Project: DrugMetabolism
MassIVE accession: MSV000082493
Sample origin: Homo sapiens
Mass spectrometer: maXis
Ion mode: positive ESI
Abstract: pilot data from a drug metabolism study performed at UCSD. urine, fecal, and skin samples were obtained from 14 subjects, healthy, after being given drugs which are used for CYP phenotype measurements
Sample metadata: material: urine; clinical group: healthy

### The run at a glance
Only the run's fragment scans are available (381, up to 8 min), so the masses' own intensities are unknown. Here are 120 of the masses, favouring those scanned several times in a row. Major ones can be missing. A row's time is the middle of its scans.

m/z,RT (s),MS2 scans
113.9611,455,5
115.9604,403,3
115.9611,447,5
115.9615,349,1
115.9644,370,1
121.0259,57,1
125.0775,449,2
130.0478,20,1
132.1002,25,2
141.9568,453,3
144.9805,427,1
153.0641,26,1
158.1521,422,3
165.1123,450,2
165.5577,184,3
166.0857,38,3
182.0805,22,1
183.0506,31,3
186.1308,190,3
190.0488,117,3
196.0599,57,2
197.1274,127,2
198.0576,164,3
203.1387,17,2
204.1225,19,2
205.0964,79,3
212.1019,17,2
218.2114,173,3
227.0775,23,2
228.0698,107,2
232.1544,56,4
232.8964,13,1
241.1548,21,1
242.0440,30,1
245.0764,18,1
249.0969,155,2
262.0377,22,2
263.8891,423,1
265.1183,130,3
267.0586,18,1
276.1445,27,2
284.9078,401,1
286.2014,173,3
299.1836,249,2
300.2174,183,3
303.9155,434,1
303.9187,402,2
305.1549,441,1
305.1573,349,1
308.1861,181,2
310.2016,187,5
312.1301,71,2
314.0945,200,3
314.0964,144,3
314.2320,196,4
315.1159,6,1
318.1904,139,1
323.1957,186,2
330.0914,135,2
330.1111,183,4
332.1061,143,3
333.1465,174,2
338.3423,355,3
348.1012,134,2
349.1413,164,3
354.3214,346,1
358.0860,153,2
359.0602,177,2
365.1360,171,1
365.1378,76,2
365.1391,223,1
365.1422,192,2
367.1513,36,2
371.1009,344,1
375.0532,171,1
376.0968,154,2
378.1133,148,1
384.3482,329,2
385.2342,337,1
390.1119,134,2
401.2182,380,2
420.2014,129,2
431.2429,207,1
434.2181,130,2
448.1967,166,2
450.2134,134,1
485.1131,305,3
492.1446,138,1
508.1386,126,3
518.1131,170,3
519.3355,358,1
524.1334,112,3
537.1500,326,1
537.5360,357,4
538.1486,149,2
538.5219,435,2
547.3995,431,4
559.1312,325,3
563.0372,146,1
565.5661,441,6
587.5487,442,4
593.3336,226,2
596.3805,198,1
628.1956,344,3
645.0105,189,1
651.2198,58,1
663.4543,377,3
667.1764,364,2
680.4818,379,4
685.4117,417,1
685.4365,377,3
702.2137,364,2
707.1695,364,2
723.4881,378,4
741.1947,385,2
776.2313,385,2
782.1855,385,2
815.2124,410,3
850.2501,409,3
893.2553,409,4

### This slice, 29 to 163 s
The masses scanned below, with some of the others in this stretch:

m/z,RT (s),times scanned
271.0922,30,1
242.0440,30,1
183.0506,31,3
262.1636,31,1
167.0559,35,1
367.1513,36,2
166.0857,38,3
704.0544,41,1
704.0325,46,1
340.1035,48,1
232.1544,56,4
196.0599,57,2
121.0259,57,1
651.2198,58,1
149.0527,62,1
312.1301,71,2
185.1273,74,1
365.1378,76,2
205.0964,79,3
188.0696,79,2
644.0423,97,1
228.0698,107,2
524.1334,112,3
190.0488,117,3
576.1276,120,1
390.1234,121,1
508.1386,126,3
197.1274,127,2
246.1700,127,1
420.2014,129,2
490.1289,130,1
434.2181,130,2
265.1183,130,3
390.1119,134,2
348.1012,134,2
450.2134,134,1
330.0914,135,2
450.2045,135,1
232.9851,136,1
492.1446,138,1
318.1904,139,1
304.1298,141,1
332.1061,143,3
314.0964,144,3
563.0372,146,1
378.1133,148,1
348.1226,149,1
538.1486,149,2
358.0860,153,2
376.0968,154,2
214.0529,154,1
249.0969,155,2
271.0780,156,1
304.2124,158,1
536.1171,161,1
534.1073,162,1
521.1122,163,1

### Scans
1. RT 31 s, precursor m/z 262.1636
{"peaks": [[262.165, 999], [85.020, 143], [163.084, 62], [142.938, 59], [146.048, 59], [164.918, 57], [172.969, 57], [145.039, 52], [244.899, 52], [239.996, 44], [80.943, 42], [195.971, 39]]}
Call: Best ion formula, uncertain: C12H24NO5+. A better scan would help confirm this.

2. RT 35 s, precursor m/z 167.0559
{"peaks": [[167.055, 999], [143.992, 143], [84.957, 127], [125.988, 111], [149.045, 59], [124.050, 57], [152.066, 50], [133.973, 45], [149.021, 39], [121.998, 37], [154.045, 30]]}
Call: Neutral losses: H2O to 149.045, HNCO to 124.050, C2H7N to 121.998.

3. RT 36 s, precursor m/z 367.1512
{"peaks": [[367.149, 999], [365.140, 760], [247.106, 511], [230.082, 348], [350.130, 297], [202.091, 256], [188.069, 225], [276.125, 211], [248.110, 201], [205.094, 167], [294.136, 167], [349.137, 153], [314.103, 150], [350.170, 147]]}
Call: Ion formula C17H23N2O7+; adduct and structure open. A better scan would help confirm this. Estimated probability 0.93.
Fragment ions:
- m/z 188.069 C11H10NO2+ loss of C6H13NO5
- m/z 230.082 C13H12NO3+ loss of C4H11NO4
- m/z 247.106 C13H15N2O3+ loss of C4H8O4
- m/z 314.103 C17H16NO5+ loss of 2 H2O + NH3
- m/z 349.137 C17H21N2O6+ loss of H2O
- m/z 367.149 C17H23N2O7+ precursor

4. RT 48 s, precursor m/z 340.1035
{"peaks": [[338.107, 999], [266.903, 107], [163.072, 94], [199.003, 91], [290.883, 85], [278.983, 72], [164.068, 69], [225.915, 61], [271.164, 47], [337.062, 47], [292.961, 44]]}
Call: Best ion formula, uncertain: C15H18NO8+. A better scan would help confirm this. Much of the strong signal is not assigned to this ion.

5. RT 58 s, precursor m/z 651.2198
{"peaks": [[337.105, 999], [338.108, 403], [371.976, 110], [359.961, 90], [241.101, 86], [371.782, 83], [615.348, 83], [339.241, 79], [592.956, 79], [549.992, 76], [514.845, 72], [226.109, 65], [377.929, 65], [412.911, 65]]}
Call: Ion formula C36H36NaO10+; adduct and structure open. A better scan would help confirm this. Estimated probability 0.95.

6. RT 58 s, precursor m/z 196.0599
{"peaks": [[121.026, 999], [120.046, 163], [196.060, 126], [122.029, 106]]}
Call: Ion formula C9H10NO4+; adduct and structure open. A better scan would help confirm this. Estimated probability 0.98.
Fragment ions:
- m/z 121.026 C7H5O2+ loss of C2H5NO2
- m/z 196.060 C9H10NO4+ precursor

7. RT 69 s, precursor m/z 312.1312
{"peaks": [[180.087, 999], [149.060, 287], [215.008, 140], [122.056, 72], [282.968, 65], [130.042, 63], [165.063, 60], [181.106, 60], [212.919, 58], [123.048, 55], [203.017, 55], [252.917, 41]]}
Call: [M+H]+ of C12H17N5O5; a weak lead is N2,N2-Dimethylguanosine, CN(C)c1nc2c(ncn2C2OC(CO)C(O)C2O)c(=O)[nH]1 or something close to it. Estimated probability 0.53.
Possible structures for C12H17N5O5 [M+H]+ (probability):
- 46% N2,N2-Dimethylguanosine, CN(C)c1nc2c(ncn2C2OC(CO)C(O)C2O)c(=O)[nH]1
- 54% not listed
Fragment ions:
- m/z 149.060 C9H9O2+ loss of C3H9N5O3
- m/z 180.087 C7H10N5O+ loss of C5H8O4

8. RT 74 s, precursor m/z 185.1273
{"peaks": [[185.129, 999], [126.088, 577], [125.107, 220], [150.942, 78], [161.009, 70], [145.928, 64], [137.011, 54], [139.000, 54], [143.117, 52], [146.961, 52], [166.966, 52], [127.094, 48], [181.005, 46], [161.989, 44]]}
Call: Best ion formula, uncertain: C9H17N2O2+.

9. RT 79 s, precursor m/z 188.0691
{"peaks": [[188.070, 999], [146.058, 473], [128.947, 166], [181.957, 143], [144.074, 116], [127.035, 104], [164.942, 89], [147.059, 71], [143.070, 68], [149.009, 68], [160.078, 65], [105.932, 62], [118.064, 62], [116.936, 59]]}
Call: Best ion formula, uncertain: C11H10NO2+.

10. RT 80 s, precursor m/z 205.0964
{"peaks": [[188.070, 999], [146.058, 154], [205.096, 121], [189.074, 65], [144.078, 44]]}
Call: Neutral formula C11H12N2O2 ([M+H]+); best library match Tryptophan, SMILES NC(Cc1c[nH]c2ccccc12)C(=O)O. The isomer O=C(O)CNCc1c[nH]c2ccccc12 fits about as well. Compound class: Indoles and derivatives.
Fragment ions:
- m/z 146.058 C9H8NO+ loss of C2H5NO
- m/z 188.070 C11H10NO2+ loss of NH3
- m/z 205.096 C11H13N2O2+ precursor

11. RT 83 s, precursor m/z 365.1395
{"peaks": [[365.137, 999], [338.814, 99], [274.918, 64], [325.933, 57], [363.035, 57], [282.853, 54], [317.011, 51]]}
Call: Best ion formula, uncertain: C20H22NaO5+. Another ion of the same compound would help confirm this.

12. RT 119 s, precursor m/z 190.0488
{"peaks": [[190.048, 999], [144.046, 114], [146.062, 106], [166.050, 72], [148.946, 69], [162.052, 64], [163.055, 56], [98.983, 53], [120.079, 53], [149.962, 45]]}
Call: Ion formula C10H8NO3+; adduct and structure open. A better scan would help confirm this.

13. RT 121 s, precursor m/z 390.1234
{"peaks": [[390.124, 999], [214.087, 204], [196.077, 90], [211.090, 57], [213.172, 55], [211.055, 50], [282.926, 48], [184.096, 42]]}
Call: Best ion formula, uncertain: C16H24NO8S+. A better scan would help confirm this. Estimated probability 0.54.
Fragment ions:
- m/z 184.096 C9H14NO3+
- m/z 211.055 C14H11S+
- m/z 390.124 C16H24NO8S+ precursor

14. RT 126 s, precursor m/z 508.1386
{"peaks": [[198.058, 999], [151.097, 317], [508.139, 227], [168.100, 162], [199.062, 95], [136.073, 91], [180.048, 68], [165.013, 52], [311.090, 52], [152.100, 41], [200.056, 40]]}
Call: Best ion formula, uncertain: C22H26N3O9S+. Estimated probability 0.54.
Possible structures for C22H25N3O9S [M+H]+ (probability):
- 14% COc1c(C)cnc(CS(=O)c2nc3ccc(OC4OC(C(=O)O)C(O)C(O)C4O)cc3[nH]2)c1C (in silico)
- 86% not listed
Fragment ions:
- m/z 136.073 C8H10NO+
- m/z 151.097 C6H15O4+
- m/z 168.100 C9H14NO2+
- m/z 198.058 C9H12NO2S+
- m/z 508.139 C22H26N3O9S+ precursor

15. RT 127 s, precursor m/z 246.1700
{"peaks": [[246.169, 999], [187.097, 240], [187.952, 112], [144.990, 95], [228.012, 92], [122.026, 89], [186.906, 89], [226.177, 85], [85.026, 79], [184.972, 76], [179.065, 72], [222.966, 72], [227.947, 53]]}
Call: Ion formula C12H24NO4+; adduct and structure open. A better scan would help confirm this.

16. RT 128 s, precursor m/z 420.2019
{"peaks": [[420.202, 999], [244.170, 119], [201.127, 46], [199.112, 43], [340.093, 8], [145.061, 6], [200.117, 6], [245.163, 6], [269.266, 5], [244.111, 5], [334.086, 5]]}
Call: [M+H]+ of C22H29NO7; a weak lead is O=C(O)C1OC(Oc2ccc3c(c2)C24CCCCC2C(C3)NCC4)C(O)C(O)C1O or something close to it. Estimated probability 0.65. Class: Morphinans.
Fragment ions:
- m/z 199.112 C14H15O+
- m/z 201.127 C14H17O+
- m/z 244.170 C16H22NO+ loss of C6H8O6
- m/z 420.202 C22H30NO7+ precursor

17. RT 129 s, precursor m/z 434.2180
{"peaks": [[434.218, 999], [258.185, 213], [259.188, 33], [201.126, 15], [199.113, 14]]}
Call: [M+H]+ of C23H31NO7; a weak lead is dextrorphan O-glucuronide, CN1CCC23CCCCC2C1Cc1ccc(OC2OC(C(=O)O)C(O)C(O)C2O)cc13 or something close to it. Estimated probability 0.68. Class: Morphinans.
Fragment ions:
- m/z 199.113 C14H15O+
- m/z 201.126 C14H17O+
- m/z 258.185 C17H24NO+ loss of C6H8O6
- m/z 434.218 C23H32NO7+ precursor

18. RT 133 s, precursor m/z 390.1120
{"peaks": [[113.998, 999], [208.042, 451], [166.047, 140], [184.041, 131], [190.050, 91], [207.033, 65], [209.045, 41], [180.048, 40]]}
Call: Ion formula C18H20N3O5S+; adduct and structure open.

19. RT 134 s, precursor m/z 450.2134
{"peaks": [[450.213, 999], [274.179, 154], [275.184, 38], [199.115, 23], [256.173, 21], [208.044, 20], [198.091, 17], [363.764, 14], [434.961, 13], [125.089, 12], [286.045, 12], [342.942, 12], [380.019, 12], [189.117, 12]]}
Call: C23H32NO8+; most likely C23H31NO8 as [M+H]+. No structure assigned. A better scan would help confirm this. Estimated probability 0.77.
Possible structures for C23H31NO8 [M+H]+ (probability):
- 8% C[N+]1([O-])CCC23CCCCC2C1Cc1ccc(OC2OC(C(=O)O)C(O)C(O)C2O)cc13 (in silico)
- 8% CN1CCC23CCCCC2C1C(O)c1ccc(OC2OC(C(=O)O)C(O)C(O)C2O)cc13
- 84% not listed
Fragment ions:
- m/z 198.091 C13H12NO+
- m/z 208.044 C6H10NO7+
- m/z 274.179 C17H24NO2+ loss of C6H8O6
- m/z 450.213 C23H32NO8+ precursor

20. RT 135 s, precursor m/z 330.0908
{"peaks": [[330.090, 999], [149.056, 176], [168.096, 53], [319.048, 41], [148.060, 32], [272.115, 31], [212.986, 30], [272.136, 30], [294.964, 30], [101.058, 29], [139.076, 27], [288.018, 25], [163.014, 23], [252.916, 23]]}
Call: Best ion formula, uncertain: C16H16N3O3S+. Another ion of the same compound would help confirm this. Estimated probability 0.79.
Fragment ions:
- m/z 139.076 C8H11O2+ loss of C8H5N3OS
- m/z 330.090 C16H16N3O3S+ precursor

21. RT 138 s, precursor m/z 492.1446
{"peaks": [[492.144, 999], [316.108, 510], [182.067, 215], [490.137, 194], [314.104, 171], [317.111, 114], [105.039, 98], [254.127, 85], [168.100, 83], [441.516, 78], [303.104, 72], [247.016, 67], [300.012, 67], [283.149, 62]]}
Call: Neutral losses: C6H8O6 to 316.108.

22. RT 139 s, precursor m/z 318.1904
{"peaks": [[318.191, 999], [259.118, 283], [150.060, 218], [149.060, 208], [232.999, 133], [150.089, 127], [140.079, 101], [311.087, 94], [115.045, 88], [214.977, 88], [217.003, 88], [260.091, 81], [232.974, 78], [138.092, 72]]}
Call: Best ion formula, uncertain: C15H28NO6+. A better scan would help confirm this.

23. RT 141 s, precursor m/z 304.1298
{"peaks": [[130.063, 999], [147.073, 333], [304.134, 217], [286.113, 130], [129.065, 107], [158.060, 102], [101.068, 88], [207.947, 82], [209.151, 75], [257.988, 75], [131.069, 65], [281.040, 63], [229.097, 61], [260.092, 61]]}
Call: [M+H]+ of C15H17N3O4; best candidate, uncertain: indol-3-ylacetylglutamine, NC(=O)CCC(NC(=O)Cc1c[nH]c2ccccc12)C(=O)O. Estimated probability 0.62. Class: Carboxylic acids and derivatives.
Possible structures for C15H17N3O4 [M+H]+ (probability):
- 62% indol-3-ylacetylglutamine, NC(=O)CCC(NC(=O)Cc1c[nH]c2ccccc12)C(=O)O
- 5% NC(=O)CCC(NC(=O)Cc1cc2ccccc2[nH]1)C(=O)O
- 33% not listed
Fragment ions:
- m/z 129.065 C5H9N2O2+ loss of C10H9NO2
- m/z 130.063 C9H8N+ loss of C6H10N2O4
- m/z 158.060 C10H8NO+ loss of C5H10N2O3
- m/z 229.097 C13H13N2O2+ loss of C2H5NO2
- m/z 260.092 C14H14NO4+ loss of CH4N2

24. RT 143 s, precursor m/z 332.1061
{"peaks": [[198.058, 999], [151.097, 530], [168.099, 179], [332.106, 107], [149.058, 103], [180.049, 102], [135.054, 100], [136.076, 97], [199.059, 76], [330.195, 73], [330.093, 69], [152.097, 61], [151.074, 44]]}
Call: Likely COc1c(C)cnc(CS(=O)c2nc3ccc(O)cc3[nH]2)c1C (C16H17N3O3S, [M+H]+). Estimated probability 0.73. Class: Benzimidazoles.
Possible structures for C16H17N3O3S [M+H]+ (probability):
- 73% COc1c(C)cnc(CS(=O)c2nc3ccc(O)cc3[nH]2)c1C
- 3% COc1c(C)cnc(CS(=O)c2nc3c([nH]2)C=CCC3=O)c1C
- 24% not listed
Fragment ions:
- m/z 135.054 C7H7N2O+ from *c1nc2ccc(O)cc2[nH]1
- m/z 136.076 C8H10NO+ from *c1ncc(C)c(OC)c1C
- m/z 151.074 C9H11O2+ loss of C7H7N3OS
- m/z 168.099 C9H14NO2+ loss of C7H4N2OS
- m/z 198.058 C9H12NO2S+ from *S(=O)Cc1ncc(C)c(OC)c1C
- m/z 332.106 C16H18N3O3S+ precursor

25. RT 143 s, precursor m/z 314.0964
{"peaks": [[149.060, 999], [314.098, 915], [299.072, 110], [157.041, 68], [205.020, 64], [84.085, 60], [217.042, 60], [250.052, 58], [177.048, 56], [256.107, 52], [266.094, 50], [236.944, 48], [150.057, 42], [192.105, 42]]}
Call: Best ion formula, uncertain: C16H16N3O2S+. Another ion of the same compound would help confirm this. Estimated probability 0.69.
Fragment ions:
- m/z 149.060 C9H9O2+ loss of C7H7N3S
- m/z 157.041 C6H9N2OS+ loss of C10H7NO
- m/z 177.048 C9H9N2S+ loss of C7H7NO2
- m/z 217.042 C11H9N2OS+ loss of C5H7NO
- m/z 256.107 C14H14N3O2+ loss of C2H2S
- m/z 314.098 C16H16N3O2S+ precursor

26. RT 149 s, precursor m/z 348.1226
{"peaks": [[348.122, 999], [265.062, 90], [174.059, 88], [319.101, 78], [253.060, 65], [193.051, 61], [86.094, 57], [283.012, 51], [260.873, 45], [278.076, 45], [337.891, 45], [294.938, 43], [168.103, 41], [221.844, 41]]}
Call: Best ion formula, uncertain: C21H18NO4+. A better scan would help confirm this.

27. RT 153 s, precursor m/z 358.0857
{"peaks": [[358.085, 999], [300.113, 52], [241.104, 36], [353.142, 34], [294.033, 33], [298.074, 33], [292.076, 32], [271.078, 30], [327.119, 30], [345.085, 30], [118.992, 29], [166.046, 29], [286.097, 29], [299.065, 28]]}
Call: Best ion formula, uncertain: C17H16N3O4S+. A better scan would help confirm this.

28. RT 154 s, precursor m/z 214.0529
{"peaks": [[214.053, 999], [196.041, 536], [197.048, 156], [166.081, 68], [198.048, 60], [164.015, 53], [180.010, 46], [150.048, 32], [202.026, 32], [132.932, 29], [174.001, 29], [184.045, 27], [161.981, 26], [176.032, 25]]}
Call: Best ion formula, uncertain: C9H12NO3S+. A better scan would help confirm this. Estimated probability 0.73.
Fragment ions:
- m/z 164.015 C8H6NOS+
- m/z 180.010 C8H6NO2S+
- m/z 196.041 C9H10NO2S+ loss of H2O
- m/z 214.053 C9H12NO3S+ precursor

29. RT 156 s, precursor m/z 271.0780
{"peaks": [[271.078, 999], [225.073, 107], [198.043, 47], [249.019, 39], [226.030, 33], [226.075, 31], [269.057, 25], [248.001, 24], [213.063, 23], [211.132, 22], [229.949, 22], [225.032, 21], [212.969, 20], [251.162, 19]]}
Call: Ion formula C10H16NaO7+; adduct and structure open. A better scan would help confirm this.

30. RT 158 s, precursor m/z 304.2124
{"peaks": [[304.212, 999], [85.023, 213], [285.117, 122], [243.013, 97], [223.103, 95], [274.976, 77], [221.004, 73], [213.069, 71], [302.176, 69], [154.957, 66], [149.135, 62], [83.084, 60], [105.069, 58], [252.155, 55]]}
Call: Best ion formula, uncertain: C15H30NO5+. A better scan would help confirm this.

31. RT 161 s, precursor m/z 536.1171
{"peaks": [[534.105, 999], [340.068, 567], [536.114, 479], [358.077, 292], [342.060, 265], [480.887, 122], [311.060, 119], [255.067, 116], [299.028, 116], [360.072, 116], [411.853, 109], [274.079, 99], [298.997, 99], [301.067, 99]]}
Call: Tentative formulas, best first: C27H22NO11+, score 0.09.

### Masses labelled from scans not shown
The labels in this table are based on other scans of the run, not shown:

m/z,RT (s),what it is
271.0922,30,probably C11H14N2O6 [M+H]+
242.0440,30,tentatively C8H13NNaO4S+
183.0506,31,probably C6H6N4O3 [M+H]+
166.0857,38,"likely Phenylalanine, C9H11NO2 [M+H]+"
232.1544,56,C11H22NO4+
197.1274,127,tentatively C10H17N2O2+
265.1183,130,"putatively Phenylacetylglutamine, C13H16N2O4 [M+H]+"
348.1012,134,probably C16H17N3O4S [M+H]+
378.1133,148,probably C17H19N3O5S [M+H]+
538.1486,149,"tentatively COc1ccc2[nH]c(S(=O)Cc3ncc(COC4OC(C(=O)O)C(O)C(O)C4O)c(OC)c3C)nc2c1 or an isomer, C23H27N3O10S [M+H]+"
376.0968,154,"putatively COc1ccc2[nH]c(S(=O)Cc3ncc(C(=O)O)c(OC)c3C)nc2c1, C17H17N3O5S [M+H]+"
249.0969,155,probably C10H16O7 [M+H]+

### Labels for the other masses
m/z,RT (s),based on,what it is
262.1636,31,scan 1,tentatively C12H24NO5+
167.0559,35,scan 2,unassigned
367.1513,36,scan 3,probably C17H23N2O7+
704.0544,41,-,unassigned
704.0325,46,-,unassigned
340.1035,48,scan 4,tentatively C15H18NO8+ (the spectrum may be mixed)
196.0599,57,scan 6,probably C9H10NO4+
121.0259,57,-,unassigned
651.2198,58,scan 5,probably C36H36NaO10+
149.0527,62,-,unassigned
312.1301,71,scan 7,"tentatively N2,N2-Dimethylguanosine or an isomer, C12H17N5O5 [M+H]+"
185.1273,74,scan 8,tentatively C9H17N2O2+
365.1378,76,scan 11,tentatively C20H22NaO5+
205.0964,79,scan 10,"putatively Tryptophan or an isomer, C11H12N2O2 [M+H]+"
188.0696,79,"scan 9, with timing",probably [M+H-NH3]+ of the molecule that gives 205.0964 (putatively Tryptophan or an isomer)
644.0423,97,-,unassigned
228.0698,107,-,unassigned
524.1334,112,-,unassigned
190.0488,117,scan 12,probably C10H8NO3+
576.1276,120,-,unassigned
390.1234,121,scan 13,tentatively C16H24NO8S+
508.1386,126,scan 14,tentatively C22H26N3O9S+
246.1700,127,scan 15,probably C12H24NO4+
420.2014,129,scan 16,"tentatively O=C(O)C1OC(Oc2ccc3c(c2)C24CCCCC2C(C3)NCC4)C(O)C(O)C1O or an isomer, C22H29NO7 [M+H]+"
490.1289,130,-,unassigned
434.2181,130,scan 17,"tentatively dextrorphan O-glucuronide or an isomer, C23H31NO7 [M+H]+"
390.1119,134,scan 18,probably C18H20N3O5S+
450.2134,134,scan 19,probably C23H31NO8 [M+H]+
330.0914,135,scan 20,tentatively C16H16N3O3S+
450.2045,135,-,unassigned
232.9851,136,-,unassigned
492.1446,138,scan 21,unassigned
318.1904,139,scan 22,tentatively C15H28NO6+
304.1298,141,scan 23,"tentatively indol-3-ylacetylglutamine, C15H17N3O4 [M+H]+"
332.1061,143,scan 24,"likely COc1c(C)cnc(CS(=O)c2nc3ccc(O)cc3[nH]2)c1C, C16H17N3O3S [M+H]+"
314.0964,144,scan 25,tentatively C16H16N3O2S+
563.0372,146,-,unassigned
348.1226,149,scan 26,tentatively C21H18NO4+
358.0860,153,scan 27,tentatively C17H16N3O4S+
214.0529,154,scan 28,tentatively C9H12NO3S+
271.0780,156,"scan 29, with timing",probably [M+Na]+ of the molecule that gives 249.0969 (C10H16O7)
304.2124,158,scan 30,tentatively C15H30NO5+
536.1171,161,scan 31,unassigned
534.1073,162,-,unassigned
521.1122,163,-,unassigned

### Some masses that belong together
- At 79 s, 2 masses probably come from one molecule, putatively Tryptophan or an isomer (C11H12N2O2): 205.0964 [M+H]+ and 188.0696 [M+H-NH3]+.
- At 155 s, 2 masses probably come from one molecule, C10H16O7: 249.0969 [M+H]+ and 271.0780 [M+Na]+.